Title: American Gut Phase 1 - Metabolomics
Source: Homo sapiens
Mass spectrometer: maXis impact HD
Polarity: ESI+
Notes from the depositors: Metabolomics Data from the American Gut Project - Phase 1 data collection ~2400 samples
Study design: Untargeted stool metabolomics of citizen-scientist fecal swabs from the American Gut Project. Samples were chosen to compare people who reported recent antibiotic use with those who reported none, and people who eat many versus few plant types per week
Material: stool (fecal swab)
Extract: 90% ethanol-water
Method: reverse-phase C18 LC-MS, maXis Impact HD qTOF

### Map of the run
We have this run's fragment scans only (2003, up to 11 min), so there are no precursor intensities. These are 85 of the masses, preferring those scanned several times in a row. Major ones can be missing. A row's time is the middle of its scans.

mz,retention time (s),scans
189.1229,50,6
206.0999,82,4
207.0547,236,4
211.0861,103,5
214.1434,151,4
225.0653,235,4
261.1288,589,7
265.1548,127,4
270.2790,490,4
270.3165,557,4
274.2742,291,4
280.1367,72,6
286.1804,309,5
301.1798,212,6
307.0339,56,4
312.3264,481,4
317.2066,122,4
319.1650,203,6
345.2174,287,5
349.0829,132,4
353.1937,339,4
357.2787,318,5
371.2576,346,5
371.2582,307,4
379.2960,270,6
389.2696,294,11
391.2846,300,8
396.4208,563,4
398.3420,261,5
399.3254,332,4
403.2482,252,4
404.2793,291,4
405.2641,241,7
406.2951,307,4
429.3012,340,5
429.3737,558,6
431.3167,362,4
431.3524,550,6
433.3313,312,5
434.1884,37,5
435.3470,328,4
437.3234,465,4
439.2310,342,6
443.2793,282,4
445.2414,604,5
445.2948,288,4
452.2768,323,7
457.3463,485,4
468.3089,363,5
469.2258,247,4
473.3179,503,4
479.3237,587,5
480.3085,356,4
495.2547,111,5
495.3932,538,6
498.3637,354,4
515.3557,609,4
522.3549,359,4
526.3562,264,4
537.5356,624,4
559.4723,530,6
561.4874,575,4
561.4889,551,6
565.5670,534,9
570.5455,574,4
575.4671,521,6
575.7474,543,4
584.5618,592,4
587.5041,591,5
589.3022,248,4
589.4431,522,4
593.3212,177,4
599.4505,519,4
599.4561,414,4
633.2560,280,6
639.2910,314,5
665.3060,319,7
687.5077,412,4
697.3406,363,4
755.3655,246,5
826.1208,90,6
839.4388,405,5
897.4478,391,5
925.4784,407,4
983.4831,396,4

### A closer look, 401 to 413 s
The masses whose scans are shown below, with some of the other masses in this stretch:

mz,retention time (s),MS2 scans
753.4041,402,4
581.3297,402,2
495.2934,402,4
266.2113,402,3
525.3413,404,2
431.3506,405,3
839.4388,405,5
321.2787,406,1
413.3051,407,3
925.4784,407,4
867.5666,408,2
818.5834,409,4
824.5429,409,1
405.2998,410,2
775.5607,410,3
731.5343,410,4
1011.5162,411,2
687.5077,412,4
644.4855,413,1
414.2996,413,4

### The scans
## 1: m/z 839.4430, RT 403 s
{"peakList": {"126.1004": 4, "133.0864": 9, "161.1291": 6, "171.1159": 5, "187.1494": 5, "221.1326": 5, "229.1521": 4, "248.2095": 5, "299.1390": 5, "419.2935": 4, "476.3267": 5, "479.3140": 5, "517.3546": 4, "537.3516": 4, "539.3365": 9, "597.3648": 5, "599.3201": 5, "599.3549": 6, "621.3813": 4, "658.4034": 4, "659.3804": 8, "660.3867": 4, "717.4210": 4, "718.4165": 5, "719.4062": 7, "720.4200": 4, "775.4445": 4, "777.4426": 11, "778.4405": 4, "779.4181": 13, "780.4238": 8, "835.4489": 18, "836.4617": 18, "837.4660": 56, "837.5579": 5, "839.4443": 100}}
Mass differences fit C2H4O2 to 779.4181, C6H12O6 to 659.3804. Small ions: 171.1159 C13H15+. Formula: undetermined. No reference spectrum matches.

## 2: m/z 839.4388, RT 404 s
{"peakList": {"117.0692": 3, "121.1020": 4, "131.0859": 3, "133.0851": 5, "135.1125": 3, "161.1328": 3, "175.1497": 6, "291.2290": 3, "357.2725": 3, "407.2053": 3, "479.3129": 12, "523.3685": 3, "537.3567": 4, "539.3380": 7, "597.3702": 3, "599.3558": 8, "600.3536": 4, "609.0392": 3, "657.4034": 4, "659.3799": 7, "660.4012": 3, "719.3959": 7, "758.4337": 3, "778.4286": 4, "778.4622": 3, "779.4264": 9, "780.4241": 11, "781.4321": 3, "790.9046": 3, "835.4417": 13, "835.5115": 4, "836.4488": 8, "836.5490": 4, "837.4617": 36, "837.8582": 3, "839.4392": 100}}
Best ion formula, uncertain: C41H68NaO16+. This scan alone may not settle the call.

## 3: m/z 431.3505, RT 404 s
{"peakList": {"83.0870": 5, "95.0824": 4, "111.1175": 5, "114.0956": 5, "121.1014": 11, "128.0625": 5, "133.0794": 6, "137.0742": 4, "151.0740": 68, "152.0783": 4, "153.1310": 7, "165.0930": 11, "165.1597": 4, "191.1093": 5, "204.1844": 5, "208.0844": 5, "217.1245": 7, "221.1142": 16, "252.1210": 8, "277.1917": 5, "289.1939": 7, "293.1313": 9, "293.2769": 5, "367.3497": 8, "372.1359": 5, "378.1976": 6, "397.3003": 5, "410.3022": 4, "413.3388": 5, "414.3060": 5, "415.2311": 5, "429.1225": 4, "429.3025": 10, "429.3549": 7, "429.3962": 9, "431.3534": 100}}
Small ions: 121.1014 C9H13+. Tentative formulas, best first: C28H47O3+, score 0.30. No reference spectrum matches.

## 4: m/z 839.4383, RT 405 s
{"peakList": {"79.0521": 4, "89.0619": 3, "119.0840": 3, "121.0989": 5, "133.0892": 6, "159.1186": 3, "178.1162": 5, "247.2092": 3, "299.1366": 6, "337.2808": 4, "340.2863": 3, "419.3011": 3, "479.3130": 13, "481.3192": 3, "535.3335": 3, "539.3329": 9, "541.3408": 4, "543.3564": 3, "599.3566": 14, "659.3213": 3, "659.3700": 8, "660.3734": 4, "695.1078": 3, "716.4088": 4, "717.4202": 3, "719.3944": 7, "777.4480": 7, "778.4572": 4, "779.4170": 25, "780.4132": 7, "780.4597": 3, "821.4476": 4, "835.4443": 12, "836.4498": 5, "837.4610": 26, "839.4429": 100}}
Mass differences fit C2H4O2 to 779.4170, C6H12O6 to 659.3700. Formula: undetermined. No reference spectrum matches.

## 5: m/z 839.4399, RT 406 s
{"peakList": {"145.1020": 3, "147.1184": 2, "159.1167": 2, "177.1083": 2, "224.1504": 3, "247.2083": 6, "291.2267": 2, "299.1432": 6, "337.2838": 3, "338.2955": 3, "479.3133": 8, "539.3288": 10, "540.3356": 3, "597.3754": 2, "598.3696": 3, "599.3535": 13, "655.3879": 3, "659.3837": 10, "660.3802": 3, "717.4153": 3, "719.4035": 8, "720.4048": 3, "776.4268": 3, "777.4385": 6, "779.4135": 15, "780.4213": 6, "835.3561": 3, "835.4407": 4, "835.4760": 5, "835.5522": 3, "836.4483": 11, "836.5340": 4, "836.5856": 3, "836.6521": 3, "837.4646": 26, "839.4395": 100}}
Best ion formula, uncertain: C41H68NaO16+. This scan alone may not settle the call.
Peak formulas, by exact mass: 159.1167: C12H15+; 291.2267: C17H32NaO2+; 299.1432: C22H19O+; 338.2955: C25H38+•; 479.3133: C29H44NaO4+; 597.3754: C34H54NaO7+; 599.3535: C33H52NaO8+; 659.3837: C30H59O15+; 660.3802: C35H57NaO10+•; 776.4268: C40H65NaO13+•; 777.4385: C40H66NaO13+; 779.4135: C39H64NaO14+; 780.4213: C39H65NaO14+•; 839.4395: C41H68NaO16+ precursor

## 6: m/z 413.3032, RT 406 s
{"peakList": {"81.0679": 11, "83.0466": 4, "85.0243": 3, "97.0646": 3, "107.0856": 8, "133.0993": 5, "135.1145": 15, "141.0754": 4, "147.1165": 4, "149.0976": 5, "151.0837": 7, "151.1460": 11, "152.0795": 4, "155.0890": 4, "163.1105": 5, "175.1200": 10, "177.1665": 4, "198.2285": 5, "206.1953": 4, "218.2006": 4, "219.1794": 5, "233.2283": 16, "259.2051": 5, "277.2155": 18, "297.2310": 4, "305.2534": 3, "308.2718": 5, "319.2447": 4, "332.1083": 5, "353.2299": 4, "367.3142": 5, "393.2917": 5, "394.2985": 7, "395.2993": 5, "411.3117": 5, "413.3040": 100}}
Best ion formula, uncertain: C27H41O3+.

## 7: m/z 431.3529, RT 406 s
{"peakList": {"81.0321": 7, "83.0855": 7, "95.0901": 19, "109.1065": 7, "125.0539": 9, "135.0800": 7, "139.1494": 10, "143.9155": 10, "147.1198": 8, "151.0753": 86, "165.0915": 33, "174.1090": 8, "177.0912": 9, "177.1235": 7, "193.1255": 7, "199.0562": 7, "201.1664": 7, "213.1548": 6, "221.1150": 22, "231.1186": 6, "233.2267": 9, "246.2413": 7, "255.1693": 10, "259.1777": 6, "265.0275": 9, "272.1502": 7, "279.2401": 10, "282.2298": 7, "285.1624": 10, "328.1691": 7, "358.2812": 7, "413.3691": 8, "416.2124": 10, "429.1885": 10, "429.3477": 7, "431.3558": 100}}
Small ions: 151.0753 C9H11O2+, 135.0800 C9H11O+, 83.0855 C6H11+. Formula: undetermined. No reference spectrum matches.

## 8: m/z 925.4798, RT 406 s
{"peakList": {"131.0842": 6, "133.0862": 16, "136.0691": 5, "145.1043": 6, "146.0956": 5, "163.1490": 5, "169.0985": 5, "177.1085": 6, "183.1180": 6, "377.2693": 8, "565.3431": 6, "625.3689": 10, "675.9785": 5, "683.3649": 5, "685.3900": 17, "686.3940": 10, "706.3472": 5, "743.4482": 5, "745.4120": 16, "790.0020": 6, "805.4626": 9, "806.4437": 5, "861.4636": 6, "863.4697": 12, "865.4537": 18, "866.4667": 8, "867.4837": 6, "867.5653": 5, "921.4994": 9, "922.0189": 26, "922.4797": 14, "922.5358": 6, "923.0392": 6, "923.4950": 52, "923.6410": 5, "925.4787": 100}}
Best ion formula, uncertain: C45H74NaO18+. This scan alone may not settle the call.

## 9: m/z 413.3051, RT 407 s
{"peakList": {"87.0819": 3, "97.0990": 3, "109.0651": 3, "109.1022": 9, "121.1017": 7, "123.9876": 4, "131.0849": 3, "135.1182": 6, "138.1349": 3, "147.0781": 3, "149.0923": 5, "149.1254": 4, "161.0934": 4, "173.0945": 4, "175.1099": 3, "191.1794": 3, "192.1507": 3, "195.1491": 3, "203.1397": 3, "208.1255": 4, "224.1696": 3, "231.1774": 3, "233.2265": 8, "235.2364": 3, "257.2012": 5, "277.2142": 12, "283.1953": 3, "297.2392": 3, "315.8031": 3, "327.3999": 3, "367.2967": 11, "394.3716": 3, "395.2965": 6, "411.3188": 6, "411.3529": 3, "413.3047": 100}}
C27H41O3+; most likely C27H40O3 as [M+H]+. No structure assigned.

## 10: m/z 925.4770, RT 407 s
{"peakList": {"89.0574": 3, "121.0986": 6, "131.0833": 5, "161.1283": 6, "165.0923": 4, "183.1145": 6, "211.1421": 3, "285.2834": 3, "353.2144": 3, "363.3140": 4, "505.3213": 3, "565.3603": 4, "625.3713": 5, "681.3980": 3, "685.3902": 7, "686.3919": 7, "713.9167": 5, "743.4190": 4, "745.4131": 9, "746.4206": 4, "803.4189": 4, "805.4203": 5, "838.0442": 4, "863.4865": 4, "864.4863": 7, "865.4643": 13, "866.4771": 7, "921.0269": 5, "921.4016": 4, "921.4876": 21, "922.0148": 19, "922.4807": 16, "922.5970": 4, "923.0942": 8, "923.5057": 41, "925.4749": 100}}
Best ion formula, uncertain: C45H74NaO18+. This scan alone may not settle the call.

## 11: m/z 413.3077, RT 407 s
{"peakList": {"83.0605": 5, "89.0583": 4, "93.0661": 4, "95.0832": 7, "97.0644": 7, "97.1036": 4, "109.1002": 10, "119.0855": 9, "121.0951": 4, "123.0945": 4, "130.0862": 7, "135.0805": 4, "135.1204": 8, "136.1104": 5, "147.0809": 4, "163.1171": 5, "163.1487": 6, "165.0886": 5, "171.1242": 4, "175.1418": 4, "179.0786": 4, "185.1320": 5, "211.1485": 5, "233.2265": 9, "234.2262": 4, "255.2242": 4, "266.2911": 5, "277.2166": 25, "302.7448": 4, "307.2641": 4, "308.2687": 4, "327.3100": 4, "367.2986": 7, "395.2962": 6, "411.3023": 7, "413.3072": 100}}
Mass differences fit H2O to 395.2962. Small ions: 135.0805 C9H11O+, 130.0862 C6H12NO2+, 119.0855 C9H11+, 109.1002 C8H13+, 83.0605 C4H7N2+. Formula: undetermined. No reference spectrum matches.

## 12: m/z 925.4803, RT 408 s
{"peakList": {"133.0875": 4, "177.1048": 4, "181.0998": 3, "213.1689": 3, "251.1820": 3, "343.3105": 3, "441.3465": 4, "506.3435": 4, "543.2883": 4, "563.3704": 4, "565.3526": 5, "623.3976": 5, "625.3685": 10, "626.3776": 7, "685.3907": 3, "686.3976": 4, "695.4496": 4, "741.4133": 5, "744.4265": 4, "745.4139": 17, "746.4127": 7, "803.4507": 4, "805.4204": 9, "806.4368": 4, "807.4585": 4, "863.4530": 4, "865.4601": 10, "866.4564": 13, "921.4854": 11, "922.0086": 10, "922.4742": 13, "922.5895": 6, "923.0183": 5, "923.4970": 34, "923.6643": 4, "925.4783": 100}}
Best ion formula, uncertain: C45H74NaO18+. This scan alone may not settle the call.

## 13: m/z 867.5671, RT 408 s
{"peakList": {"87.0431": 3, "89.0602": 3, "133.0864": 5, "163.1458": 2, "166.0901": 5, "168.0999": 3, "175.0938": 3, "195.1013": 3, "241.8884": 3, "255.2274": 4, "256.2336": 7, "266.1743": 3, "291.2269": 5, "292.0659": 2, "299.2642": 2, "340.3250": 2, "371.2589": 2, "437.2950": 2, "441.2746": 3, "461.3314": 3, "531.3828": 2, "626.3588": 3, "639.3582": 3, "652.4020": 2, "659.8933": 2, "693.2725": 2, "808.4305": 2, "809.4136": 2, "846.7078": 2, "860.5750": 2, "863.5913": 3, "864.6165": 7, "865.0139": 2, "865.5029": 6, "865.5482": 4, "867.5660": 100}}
Best ion formula, uncertain: C42H84NaO16+. Another ion of the same compound would help confirm this.

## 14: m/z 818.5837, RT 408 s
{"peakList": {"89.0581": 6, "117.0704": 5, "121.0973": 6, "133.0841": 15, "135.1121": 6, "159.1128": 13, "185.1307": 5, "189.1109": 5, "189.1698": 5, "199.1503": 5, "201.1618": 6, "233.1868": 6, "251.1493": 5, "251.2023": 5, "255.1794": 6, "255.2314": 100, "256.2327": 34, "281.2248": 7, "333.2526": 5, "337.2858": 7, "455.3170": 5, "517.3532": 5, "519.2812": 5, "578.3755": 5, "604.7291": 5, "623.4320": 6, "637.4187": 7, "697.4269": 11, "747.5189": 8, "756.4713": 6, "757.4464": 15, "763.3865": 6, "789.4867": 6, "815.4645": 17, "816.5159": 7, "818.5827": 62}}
Best ion formula, uncertain: C40H84NO15+. This scan alone may not settle the call.

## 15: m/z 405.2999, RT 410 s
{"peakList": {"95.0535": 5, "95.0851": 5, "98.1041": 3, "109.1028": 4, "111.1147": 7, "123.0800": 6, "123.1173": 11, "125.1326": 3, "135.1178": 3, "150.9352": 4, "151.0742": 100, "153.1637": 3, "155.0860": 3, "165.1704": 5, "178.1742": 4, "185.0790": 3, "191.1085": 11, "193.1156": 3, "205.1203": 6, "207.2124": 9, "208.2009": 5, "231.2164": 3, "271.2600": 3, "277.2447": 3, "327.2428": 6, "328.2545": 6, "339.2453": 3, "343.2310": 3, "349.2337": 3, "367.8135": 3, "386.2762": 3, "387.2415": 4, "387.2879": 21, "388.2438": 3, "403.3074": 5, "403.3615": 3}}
C25H41O4+; most likely C25H40O4 as [M+H]+. No structure assigned.
Peak formulas, by exact mass: 95.0851: C7H11+; 123.0800: C8H11O+; 123.1173: C9H15+; 151.0742: C9H11O2+; 205.1203: C13H17O2+; 387.2879: C25H39O3+
Possible structures for C25H40O4 [M+H]+ (probability): 11'-Carboxy-gamma-chromanol, Cc1c(O)cc2c(c1C)OC(C)(CCCC(C)CCCC(C)CCC(=O)O)CC2 0.43; other 0.57

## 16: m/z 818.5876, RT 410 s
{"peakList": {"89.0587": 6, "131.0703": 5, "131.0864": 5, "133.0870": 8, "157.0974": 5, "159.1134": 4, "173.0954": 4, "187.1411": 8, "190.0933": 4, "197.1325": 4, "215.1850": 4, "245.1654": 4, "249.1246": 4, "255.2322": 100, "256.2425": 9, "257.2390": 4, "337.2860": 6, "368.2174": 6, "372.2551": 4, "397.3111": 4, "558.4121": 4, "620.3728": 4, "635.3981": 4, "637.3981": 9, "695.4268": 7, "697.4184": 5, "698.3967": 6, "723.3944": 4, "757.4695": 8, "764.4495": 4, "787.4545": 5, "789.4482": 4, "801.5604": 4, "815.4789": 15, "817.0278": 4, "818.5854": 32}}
[M+NH4]+ of C40H80O15; a weak lead is CCCCCCCCCCCCCC(=O)OCCOCCOCCOCCOCCOCCOCCOCCOCCOCCOCCOCCOCCO or something close to it. This scan alone may not settle the call.
Peak formulas, by exact mass: 89.0587: C4H9O2+; 131.0703: C6H11O3+; 173.0954: C12H13O+; 197.1325: C15H17+; 255.2322: C16H31O2+; 337.2860: C25H37+; 818.5854: C40H84NO15+ precursor

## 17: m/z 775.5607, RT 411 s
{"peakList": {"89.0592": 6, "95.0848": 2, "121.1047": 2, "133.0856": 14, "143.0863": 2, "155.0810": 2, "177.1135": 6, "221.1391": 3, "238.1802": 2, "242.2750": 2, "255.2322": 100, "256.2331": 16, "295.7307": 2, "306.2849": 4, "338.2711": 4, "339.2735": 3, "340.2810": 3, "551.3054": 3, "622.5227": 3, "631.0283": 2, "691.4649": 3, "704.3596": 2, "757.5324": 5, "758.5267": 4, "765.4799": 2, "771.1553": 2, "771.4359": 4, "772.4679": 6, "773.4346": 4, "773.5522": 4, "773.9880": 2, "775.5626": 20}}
Small ions: 133.0856 C6H13O3+, 89.0592 C4H9O2+. Formula: undetermined. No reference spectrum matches.

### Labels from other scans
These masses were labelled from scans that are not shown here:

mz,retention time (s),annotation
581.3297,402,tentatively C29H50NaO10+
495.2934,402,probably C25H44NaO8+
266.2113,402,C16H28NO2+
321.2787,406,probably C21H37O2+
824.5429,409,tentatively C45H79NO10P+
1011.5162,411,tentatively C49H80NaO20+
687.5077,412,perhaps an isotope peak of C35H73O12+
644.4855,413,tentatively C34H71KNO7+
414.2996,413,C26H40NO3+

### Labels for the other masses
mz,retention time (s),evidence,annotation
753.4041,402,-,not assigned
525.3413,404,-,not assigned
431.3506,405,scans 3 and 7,not assigned
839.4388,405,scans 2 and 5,tentatively C41H68NaO16+
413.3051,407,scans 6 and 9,probably C27H40O3 [M+H]+
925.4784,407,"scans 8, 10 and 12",tentatively C45H74NaO18+
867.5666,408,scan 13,tentatively C42H84NaO16+
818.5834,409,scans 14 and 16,"tentatively CCCCCCCCCCCCCC(=O)OCCOCCOCCOCCOCCOCCOCCOCCOCCOCCOCCOCCOCCO or an isomer, C40H80O15 [M+NH4]+, usually a lab contaminant"
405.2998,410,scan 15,probably C25H40O4 [M+H]+
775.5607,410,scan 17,not assigned
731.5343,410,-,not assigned